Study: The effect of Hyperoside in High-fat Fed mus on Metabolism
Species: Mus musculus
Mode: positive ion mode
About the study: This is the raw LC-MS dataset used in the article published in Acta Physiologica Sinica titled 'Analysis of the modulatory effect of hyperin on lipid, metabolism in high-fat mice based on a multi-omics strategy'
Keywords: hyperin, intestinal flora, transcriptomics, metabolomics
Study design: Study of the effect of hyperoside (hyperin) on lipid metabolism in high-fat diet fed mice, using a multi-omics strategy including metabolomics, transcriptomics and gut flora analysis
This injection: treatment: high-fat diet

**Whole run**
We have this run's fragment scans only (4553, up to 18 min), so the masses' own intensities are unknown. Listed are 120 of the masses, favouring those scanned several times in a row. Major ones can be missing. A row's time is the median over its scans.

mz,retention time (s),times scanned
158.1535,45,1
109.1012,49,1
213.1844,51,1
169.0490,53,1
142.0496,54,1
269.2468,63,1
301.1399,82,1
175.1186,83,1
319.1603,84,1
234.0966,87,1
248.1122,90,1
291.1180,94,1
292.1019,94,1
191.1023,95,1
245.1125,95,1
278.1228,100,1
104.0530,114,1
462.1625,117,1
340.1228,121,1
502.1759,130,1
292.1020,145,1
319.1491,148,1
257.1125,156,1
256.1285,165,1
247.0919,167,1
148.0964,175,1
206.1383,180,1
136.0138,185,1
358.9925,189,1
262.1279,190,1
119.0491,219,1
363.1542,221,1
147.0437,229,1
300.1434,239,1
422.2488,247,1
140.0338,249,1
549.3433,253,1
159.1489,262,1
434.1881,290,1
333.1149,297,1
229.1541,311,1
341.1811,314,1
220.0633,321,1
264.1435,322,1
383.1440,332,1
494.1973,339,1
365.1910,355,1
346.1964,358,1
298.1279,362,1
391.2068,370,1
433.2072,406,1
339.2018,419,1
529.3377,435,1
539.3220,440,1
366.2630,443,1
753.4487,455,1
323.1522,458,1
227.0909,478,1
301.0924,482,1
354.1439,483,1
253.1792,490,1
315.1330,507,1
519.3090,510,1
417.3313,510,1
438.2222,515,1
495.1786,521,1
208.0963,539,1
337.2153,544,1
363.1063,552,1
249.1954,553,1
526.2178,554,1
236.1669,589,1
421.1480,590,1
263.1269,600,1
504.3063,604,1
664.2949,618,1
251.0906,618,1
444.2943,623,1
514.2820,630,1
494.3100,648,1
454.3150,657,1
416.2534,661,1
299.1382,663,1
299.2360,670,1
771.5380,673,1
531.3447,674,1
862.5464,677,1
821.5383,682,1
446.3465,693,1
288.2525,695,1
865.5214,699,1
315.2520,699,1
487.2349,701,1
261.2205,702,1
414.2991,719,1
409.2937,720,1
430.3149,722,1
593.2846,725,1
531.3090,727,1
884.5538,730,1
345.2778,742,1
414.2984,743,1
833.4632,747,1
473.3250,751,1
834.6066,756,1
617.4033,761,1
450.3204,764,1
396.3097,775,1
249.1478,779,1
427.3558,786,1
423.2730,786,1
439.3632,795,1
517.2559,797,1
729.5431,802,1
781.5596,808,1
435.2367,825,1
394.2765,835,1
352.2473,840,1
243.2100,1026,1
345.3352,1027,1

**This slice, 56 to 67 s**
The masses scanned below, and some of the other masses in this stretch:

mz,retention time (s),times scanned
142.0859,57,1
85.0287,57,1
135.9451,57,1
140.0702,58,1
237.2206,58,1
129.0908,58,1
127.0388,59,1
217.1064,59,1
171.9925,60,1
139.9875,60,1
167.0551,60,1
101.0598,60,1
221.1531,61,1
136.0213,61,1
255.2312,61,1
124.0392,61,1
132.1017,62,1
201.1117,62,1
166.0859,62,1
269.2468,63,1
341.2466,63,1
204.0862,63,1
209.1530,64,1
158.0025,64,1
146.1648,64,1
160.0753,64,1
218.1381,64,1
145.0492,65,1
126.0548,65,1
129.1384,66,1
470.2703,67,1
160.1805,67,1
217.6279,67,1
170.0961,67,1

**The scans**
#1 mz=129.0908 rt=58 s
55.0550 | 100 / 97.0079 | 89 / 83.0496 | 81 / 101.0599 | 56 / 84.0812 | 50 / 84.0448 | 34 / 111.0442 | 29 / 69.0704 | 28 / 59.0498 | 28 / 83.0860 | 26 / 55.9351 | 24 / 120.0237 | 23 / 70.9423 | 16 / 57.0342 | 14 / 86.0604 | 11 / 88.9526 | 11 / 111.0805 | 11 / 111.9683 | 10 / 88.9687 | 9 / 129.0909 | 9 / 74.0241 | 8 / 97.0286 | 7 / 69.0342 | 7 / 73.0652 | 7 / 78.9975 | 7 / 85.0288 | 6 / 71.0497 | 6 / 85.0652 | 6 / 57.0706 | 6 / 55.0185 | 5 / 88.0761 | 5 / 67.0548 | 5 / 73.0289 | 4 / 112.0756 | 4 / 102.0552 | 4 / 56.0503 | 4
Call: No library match. Formula: undetermined. Losses from the precursor: C2H4 to 101.0599, CH2O2 to 83.0860, C2H6O to 83.0496, C2H4O2 to 69.0704. Fragments with one fitting formula: 111.0805 C7H11O+, 101.0599 C5H9O2+, 86.0604 C4H8NO+, 85.0652 C5H9O+, 85.0288 C4H5O2+, 84.0812 C5H10N+, 84.0448 C4H6NO+, 83.0860 C6H11+, 83.0496 C5H7O+, 73.0652 C4H9O+.

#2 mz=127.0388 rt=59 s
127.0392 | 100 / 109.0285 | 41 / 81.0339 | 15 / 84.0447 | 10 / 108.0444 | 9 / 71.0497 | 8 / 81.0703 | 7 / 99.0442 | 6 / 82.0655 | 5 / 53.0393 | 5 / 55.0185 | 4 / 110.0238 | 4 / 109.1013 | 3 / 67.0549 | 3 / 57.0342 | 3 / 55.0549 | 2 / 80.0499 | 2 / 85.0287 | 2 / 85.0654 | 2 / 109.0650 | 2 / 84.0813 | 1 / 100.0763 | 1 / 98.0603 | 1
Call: Composition C6H7O3+; not identified further. (p = 1.00).
Peaks:
53.0393 C4H5+ (C2H2O3 lost)
55.0185 C3H3O+ (C3H4O2 lost)
55.0549 C4H7+ (C2O3 lost)
57.0342 C3H5O+ (C3H2O2 lost)
71.0497 C4H7O+ (C2O2 lost)
81.0339 C5H5O+ (CH2O2 lost)
85.0287 C4H5O2+ (C2H2O lost)
99.0442 C5H7O2+ (CO lost)
109.0285 C6H5O2+ (H2O lost)
127.0392 C6H7O3+ precursor

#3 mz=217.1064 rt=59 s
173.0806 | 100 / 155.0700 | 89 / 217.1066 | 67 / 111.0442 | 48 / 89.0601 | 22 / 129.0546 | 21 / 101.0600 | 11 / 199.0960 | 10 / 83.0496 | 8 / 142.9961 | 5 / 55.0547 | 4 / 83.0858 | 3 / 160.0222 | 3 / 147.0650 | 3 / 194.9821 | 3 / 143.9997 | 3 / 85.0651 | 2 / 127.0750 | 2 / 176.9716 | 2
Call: Composition C10H17O5+; not identified further. (p = 0.99).
Peaks:
83.0496 C5H7O+
89.0601 C4H9O2+
101.0600 C5H9O2+
111.0442 C6H7O2+
129.0546 C6H9O3+ (C4H8O2 lost)
155.0700 C8H11O3+ (C2H6O2 lost)
173.0806 C8H13O4+ (C2H4O lost)
199.0960 C10H15O4+ (H2O lost)
217.1066 C10H17O5+ precursor

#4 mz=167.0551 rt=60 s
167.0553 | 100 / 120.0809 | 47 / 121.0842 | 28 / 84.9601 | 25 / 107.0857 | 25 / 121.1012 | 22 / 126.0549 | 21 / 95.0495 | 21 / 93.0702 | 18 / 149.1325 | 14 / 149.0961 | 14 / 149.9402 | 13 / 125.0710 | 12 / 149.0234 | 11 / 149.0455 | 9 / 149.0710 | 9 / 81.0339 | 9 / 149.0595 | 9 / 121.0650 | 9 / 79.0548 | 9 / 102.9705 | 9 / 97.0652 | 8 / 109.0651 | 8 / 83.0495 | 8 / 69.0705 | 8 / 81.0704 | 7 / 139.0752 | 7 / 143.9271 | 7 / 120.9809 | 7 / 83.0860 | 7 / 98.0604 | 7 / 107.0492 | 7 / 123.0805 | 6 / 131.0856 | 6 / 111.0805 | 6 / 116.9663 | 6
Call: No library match. Formula: undetermined. Losses from the precursor: H2O to 149.0455. Fragments with one fitting formula: 149.0455 C6H5N4O+, 98.0604 C5H8NO+, 97.0652 C6H9O+.

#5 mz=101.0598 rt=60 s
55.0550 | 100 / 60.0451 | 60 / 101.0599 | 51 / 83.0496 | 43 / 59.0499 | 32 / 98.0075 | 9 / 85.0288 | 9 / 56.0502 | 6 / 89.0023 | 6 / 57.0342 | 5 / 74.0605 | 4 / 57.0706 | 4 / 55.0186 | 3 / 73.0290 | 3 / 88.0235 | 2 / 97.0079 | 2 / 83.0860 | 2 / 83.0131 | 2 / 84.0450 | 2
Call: Tentatively 5-valerolactone, O=C1CCCCO1 or a related isomer (C5H8O2, [M+H]+). (p = 0.52).
Structure candidates for C5H8O2 [M+H]+, most likely first:
5-valerolactone, O=C1CCCCO1 (0.13)
Gamma-Valerolactone, CC1CCC(=O)O1 (0.06)
4-pentenoic acid, C=CCCC(=O)O (0.04)
not listed (0.77)
Peaks:
55.0550 C4H7+ (CH2O2 lost)
57.0342 C3H5O+ (C2H4O lost)
59.0499 C3H7O+ (C2H2O lost)
83.0496 C5H7O+ (H2O lost)
85.0288 C4H5O2+ (CH4 lost)
101.0599 C5H9O2+ precursor

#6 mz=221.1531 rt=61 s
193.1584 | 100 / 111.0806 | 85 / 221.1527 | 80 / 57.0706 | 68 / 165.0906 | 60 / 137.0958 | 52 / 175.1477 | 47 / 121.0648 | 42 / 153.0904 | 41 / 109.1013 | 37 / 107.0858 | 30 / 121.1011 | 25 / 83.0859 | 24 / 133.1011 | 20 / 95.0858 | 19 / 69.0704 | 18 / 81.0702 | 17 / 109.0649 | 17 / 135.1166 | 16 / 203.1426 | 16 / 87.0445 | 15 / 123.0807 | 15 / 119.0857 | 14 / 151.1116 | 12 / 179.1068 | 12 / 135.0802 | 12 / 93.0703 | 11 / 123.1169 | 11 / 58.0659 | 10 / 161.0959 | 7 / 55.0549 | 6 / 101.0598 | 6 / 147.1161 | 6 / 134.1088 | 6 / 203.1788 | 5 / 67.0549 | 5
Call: Composition C14H21O2+; not identified further. (p = 1.00).
Peaks:
55.0549 C4H7+
57.0706 C4H9+
67.0549 C5H7+
69.0704 C5H9+
81.0702 C6H9+
83.0859 C6H11+
87.0445 C4H7O2+
93.0703 C7H9+
95.0858 C7H11+
101.0598 C5H9O2+
107.0858 C8H11+
109.0649 C7H9O+
109.1013 C8H13+
111.0806 C7H11O+
119.0857 C9H11+
121.0648 C8H9O+
121.1011 C9H13+
123.0807 C8H11O+ (C6H10O lost)
123.1169 C9H15+ (C5H6O2 lost)
133.1011 C10H13+ (C4H8O2 lost)
135.0802 C9H11O+ (C5H10O lost)
135.1166 C10H15+ (C4H6O2 lost)
137.0958 C9H13O+ (C5H8O lost)
147.1161 C11H15+ (C3H6O2 lost)
151.1116 C10H15O+ (C4H6O lost)
153.0904 C9H13O2+ (C5H8 lost)
161.0959 C11H13O+ (C3H8O lost)
165.0906 C10H13O2+ (C4H8 lost)
175.1477 C13H19+ (CH2O2 lost)
179.1068 C11H15O2+ (C3H6 lost)
193.1584 C13H21O+ (CO lost)
203.1426 C14H19O+ (H2O lost)
221.1527 C14H21O2+ precursor

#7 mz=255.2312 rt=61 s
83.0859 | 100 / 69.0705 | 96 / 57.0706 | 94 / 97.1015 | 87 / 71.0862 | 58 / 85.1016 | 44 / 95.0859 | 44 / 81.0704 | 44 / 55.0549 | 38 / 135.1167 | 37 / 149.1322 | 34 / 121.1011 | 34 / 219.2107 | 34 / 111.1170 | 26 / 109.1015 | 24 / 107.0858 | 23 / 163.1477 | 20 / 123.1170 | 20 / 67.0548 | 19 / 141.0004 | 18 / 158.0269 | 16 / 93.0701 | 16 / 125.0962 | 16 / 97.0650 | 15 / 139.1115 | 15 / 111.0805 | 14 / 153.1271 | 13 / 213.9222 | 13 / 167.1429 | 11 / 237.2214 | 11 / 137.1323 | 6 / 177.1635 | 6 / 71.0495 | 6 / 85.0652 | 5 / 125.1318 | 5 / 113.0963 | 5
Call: Composition C16H31O2+; not identified further. (p = 1.00).
Peaks:
55.0549 C4H7+
57.0706 C4H9+
67.0548 C5H7+
69.0705 C5H9+
71.0495 C4H7O+
71.0862 C5H11+
81.0704 C6H9+
83.0859 C6H11+
85.0652 C5H9O+
85.1016 C6H13+
93.0701 C7H9+
95.0859 C7H11+
97.0650 C6H9O+
97.1015 C7H13+
107.0858 C8H11+
109.1015 C8H13+
111.0805 C7H11O+
111.1170 C8H15+
113.0963 C7H13O+
121.1011 C9H13+
123.1170 C9H15+
125.0962 C8H13O+
125.1318 C9H17+
135.1167 C10H15+
137.1323 C10H17+
139.1115 C9H15O+
153.1271 C10H17O+
167.1429 C11H19O+ (C5H12O lost)
177.1635 C13H21+
219.2107 C16H27+ (2 H2O lost)
237.2214 C16H29O+ (H2O lost)

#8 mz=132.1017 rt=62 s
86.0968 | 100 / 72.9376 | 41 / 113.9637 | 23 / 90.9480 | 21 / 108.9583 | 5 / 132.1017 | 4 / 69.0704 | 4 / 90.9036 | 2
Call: Ion C6H14NO2+, likely [M+H]+ of C6H13NO2; structure open. (p = 0.96). Likely class: Carboxylic acids and derivatives.
Structure candidates for C6H13NO2 [M+H]+, most likely first:
Leucine, CC(C)CC(N)C(=O)O (0.44)
Isoleucine, CCC(C)C(N)C(=O)O (0.06)
not listed (0.50)
Peaks:
86.0968 C5H12N+ (CH2O2 lost)
132.1017 C6H14NO2+ precursor

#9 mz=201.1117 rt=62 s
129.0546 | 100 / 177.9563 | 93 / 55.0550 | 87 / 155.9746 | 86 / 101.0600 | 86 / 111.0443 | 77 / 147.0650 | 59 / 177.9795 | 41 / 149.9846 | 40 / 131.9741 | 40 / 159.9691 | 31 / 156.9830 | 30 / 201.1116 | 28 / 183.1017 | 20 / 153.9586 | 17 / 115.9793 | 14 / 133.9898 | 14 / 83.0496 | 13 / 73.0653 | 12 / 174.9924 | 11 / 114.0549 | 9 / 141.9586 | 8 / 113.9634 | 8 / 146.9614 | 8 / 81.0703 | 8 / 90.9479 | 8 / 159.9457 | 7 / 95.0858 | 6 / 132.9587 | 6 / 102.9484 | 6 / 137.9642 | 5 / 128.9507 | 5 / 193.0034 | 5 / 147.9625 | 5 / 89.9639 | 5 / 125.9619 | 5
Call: Composition C10H17O4+; not identified further. (p = 0.99).
Peaks:
55.0550 C4H7+
73.0653 C4H9O+
81.0703 C6H9+
83.0496 C5H7O+
95.0858 C7H11+
101.0600 C5H9O2+
111.0443 C6H7O2+ (C4H10O2 lost)
129.0546 C6H9O3+ (C4H8O lost)
147.0650 C6H11O4+ (C4H6 lost)
183.1017 C10H15O3+ (H2O lost)
201.1116 C10H17O4+ precursor

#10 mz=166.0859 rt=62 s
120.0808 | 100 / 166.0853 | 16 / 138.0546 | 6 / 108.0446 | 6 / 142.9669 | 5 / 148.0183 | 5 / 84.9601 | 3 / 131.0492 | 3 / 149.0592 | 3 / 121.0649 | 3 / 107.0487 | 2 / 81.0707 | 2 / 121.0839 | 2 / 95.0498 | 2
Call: Composition C9H12NO2+; not identified further. (p = 1.00).
Peaks:
108.0446 C6H6NO+ (C3H6O lost)
120.0808 C8H10N+ (CH2O2 lost)
138.0546 C7H8NO2+ (C2H4 lost)
166.0853 C9H12NO2+ precursor

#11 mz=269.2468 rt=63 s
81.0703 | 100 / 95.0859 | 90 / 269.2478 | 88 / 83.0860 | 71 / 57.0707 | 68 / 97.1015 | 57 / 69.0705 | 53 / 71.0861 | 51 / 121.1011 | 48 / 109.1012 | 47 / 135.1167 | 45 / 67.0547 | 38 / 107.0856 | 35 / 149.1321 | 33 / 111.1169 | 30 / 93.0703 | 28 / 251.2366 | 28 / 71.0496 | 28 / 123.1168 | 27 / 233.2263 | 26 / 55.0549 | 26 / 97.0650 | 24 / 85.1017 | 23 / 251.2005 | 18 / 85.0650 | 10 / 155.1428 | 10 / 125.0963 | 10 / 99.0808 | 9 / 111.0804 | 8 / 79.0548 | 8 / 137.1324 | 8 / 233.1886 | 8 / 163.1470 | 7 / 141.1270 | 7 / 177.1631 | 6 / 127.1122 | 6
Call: Composition C17H33O2+; not identified further. (p = 1.00).
Peaks:
55.0549 C4H7+
57.0707 C4H9+
67.0547 C5H7+
69.0705 C5H9+
71.0496 C4H7O+
71.0861 C5H11+
79.0548 C6H7+
81.0703 C6H9+
83.0860 C6H11+
85.0650 C5H9O+
85.1017 C6H13+
93.0703 C7H9+
95.0859 C7H11+
97.0650 C6H9O+
97.1015 C7H13+
99.0808 C6H11O+
107.0856 C8H11+
109.1012 C8H13+
111.0804 C7H11O+
111.1169 C8H15+
121.1011 C9H13+
123.1168 C9H15+
125.0963 C8H13O+
127.1122 C8H15O+
135.1167 C10H15+
137.1324 C10H17+
141.1270 C9H17O+
155.1428 C10H19O+
233.2263 C17H29+ (2 H2O lost)
251.2366 C17H31O+ (H2O lost)
269.2478 C17H33O2+ precursor

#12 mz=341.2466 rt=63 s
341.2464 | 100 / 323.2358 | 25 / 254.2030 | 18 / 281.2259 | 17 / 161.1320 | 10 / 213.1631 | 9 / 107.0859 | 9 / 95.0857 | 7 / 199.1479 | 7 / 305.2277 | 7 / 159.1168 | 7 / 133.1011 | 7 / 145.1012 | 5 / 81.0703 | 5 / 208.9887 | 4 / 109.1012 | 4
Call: Composition C23H33O2+; not identified further. (p = 0.98). Likely class: Steroids and steroid derivatives.
Peaks:
81.0703 C6H9+
95.0857 C7H11+
107.0859 C8H11+
109.1012 C8H13+
133.1011 C10H13+
145.1012 C11H13+
159.1168 C12H15+
161.1320 C12H17+
199.1479 C15H19+
213.1631 C16H21+
254.2030 C19H26+•
281.2259 C21H29+ (C2H4O2 lost)
323.2358 C23H31O+ (H2O lost)
341.2464 C23H33O2+ precursor

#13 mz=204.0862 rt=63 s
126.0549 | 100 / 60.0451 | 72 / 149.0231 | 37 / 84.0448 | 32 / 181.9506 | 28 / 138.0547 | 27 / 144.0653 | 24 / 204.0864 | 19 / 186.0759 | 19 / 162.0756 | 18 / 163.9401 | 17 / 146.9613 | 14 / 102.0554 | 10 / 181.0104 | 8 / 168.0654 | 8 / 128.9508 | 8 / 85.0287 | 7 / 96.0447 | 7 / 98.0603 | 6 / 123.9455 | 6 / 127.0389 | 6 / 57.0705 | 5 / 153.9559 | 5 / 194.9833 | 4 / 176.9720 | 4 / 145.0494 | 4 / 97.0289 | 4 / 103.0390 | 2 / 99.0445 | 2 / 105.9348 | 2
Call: Composition C8H14NO5+; not identified further. (p = 1.00). Likely class: Organooxygen compounds.
Peaks:
57.0705 C4H9+
60.0451 C2H6NO+
84.0448 C4H6NO+
85.0287 C4H5O2+
96.0447 C5H6NO+
98.0603 C5H8NO+
102.0554 C4H8NO2+
126.0549 C6H8NO2+ (C2H6O3 lost)
127.0389 C6H7O3+ (C2H7NO2 lost)
138.0547 C7H8NO2+
144.0653 C6H10NO3+ (C2H4O2 lost)
145.0494 C6H9O4+ (C2H5NO lost)
162.0756 C6H12NO4+ (C2H2O lost)
168.0654 C8H10NO3+ (2 H2O lost)
186.0759 C8H12NO4+ (H2O lost)
204.0864 C8H14NO5+ precursor

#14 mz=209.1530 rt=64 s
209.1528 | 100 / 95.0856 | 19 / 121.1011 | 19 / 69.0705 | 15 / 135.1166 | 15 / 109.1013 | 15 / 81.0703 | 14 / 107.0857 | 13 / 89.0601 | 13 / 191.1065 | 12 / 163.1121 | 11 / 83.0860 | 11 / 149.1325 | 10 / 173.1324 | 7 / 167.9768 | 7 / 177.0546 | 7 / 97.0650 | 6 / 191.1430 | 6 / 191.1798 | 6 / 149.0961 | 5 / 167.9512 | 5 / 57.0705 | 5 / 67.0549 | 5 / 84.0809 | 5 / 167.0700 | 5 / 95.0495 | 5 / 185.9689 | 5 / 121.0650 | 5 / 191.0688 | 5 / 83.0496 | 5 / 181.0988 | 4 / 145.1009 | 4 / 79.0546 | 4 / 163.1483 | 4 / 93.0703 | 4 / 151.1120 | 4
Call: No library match. Formula: undetermined. Losses from the precursor: H2O to 191.1430, 2 H2O to 173.1324, C2H6O to 163.1121, C2H4O2 to 149.1325. Fragments with one fitting formula: 163.1483 C12H19+, 163.1121 C11H15O+, 151.1120 C10H15O+, 149.1325 C11H17+, 149.0961 C10H13O+, 135.1166 C10H15+, 121.1011 C9H13+, 121.0650 C8H9O+, 109.1013 C8H13+, 107.0857 C8H11+, 97.0650 C6H9O+, 95.0856 C7H11+, 95.0495 C6H7O+, 93.0703 C7H9+, 89.0601 C4H9O2+, 83.0860 C6H11+, 81.0703 C6H9+, 79.0546 C6H7+.

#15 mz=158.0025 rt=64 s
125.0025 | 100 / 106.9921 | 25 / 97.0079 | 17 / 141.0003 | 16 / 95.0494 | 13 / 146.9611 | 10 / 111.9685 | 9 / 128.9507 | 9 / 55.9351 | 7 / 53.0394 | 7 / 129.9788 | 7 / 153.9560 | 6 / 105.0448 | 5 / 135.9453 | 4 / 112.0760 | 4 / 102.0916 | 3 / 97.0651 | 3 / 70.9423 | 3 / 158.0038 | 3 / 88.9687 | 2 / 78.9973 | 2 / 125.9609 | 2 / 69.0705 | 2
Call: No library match. Formula: undetermined.

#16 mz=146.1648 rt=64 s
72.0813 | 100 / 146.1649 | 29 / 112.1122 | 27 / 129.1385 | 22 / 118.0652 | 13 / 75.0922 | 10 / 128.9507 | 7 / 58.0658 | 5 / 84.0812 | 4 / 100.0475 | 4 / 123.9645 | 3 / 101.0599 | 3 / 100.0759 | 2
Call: Composition C7H20N3+; not identified further. (p = 1.00).
Peaks:
58.0658 C3H8N+ (C4H12N2 lost)
72.0813 C4H10N+ (C3H10N2 lost)
75.0922 C3H11N2+ (C4H9N lost)
129.1385 C7H17N2+ (NH3 lost)
146.1649 C7H20N3+ precursor

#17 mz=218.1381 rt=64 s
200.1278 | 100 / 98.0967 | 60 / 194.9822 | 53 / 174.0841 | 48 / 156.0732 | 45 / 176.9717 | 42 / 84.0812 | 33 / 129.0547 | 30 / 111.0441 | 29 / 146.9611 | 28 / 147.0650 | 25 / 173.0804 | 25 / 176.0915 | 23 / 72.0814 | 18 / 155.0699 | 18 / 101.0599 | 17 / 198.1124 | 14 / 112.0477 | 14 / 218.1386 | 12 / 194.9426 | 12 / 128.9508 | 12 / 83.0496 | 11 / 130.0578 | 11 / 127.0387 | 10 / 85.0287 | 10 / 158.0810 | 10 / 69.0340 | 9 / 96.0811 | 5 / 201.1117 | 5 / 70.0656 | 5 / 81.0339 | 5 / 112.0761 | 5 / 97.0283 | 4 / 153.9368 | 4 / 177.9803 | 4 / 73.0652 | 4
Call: Composition C10H20NO4+; not identified further. (p = 0.99).
Peaks:
69.0340 C4H5O+
70.0656 C4H8N+
72.0814 C4H10N+
81.0339 C5H5O+
83.0496 C5H7O+
84.0812 C5H10N+
85.0287 C4H5O2+
96.0811 C6H10N+
97.0283 C5H5O2+
98.0967 C6H12N+
101.0599 C5H9O2+
111.0441 C6H7O2+
112.0761 C6H10NO+
129.0547 C6H9O3+ (C4H11NO lost)
147.0650 C6H11O4+ (C4H9N lost)
155.0699 C8H11O3+
158.0810 C7H12NO3+ (C3H8O lost)
173.0804 C8H13O4+ (C2H7N lost)
176.0915 C7H14NO4+ (C3H6 lost)
200.1278 C10H18NO3+ (H2O lost)
201.1117 C10H17O4+ (NH3 lost)
218.1386 C10H20NO4+ precursor

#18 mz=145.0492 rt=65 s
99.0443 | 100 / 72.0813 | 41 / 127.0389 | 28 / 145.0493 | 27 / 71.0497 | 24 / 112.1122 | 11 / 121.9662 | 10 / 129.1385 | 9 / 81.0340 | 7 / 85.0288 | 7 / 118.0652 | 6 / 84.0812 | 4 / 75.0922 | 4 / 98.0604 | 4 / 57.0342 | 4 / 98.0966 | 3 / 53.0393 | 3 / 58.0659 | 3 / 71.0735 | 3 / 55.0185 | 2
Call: Composition C6H9O4+; not identified further. (p = 1.00).
Peaks:
71.0497 C4H7O+ (C2H2O3 lost)
81.0340 C5H5O+ (CH2O2 + H2O lost)
85.0288 C4H5O2+ (C2H4O2 lost)
99.0443 C5H7O2+ (CH2O2 lost)
127.0389 C6H7O3+ (H2O lost)
145.0493 C6H9O4+ precursor

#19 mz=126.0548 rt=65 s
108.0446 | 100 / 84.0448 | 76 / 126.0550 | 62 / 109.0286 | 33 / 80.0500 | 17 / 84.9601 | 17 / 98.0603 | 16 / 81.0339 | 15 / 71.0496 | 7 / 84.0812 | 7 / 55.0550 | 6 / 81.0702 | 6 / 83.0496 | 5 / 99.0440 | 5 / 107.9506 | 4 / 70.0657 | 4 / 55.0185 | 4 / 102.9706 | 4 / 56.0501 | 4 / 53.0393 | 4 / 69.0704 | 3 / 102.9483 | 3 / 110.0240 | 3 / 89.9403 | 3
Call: Ion C6H8NO2+, likely [M+H]+ of C6H7NO2; structure open. (p = 0.91).
Peaks:
55.0185 C3H3O+ (C3H5NO lost)
55.0550 C4H7+ (C2HNO2 lost)
70.0657 C4H8N+ (C2O2 lost)
71.0496 C4H7O+ (C2HNO lost)
80.0500 C5H6N+ (CH2O2 lost)
81.0339 C5H5O+ (CH3NO lost)
83.0496 C5H7O+ (HNCO lost)
84.0448 C4H6NO+ (C2H2O lost)
98.0603 C5H8NO+ (CO lost)
99.0440 C5H7O2+ (HCN lost)
108.0446 C6H6NO+ (H2O lost)
109.0286 C6H5O2+ (NH3 lost)
126.0550 C6H8NO2+ precursor

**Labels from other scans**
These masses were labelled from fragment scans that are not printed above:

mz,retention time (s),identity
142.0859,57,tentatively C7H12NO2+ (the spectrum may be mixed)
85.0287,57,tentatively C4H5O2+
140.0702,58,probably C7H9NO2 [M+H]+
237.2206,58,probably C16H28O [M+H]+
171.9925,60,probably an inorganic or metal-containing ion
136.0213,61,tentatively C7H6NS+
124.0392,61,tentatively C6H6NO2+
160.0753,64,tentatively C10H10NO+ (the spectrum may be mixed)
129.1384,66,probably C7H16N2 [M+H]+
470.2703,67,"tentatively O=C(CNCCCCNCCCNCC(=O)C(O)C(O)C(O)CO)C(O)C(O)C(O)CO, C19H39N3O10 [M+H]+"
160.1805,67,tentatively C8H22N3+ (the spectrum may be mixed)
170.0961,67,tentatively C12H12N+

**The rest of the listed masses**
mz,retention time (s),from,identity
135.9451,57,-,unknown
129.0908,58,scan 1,unknown
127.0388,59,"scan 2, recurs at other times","C6H7O3+ (perhaps background, or a peak's tail)"
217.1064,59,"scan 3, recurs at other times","C10H17O5+ (perhaps background, or a peak's tail)"
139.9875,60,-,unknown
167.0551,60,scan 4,unknown
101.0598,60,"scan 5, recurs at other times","tentatively 5-valerolactone or an isomer, C5H8O2 [M+H]+ (perhaps background, or a peak's tail)"
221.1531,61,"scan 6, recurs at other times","C14H21O2+ (perhaps background, or a peak's tail)"
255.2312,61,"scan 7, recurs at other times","C16H31O2+ (perhaps background, or a peak's tail)"
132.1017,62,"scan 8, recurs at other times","probably C6H13NO2 [M+H]+ (perhaps background, or a peak's tail)"
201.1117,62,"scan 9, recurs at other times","C10H17O4+ (perhaps background, or a peak's tail)"
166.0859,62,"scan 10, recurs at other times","C9H12NO2+ (perhaps background, or a peak's tail)"
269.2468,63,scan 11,C17H33O2+
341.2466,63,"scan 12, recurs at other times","C23H33O2+ (perhaps background, or a peak's tail)"
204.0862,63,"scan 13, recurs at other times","C8H14NO5+ (perhaps background, or a peak's tail)"
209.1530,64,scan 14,unknown
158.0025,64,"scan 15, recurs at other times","unknown (perhaps background, or a peak's tail)"
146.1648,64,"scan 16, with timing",probably [M+NH4]+ of the molecule that gives 129.1384 (C7H16N2)
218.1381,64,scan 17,C10H20NO4+
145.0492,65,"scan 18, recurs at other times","C6H9O4+ (perhaps background, or a peak's tail)"
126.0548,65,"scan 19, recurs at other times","probably C6H7NO2 [M+H]+ (perhaps background, or a peak's tail)"
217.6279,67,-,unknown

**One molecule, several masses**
- At 66 s, 2 masses probably come from one molecule, C7H16N2: 129.1384 [M+H]+ and 146.1648 [M+NH4]+.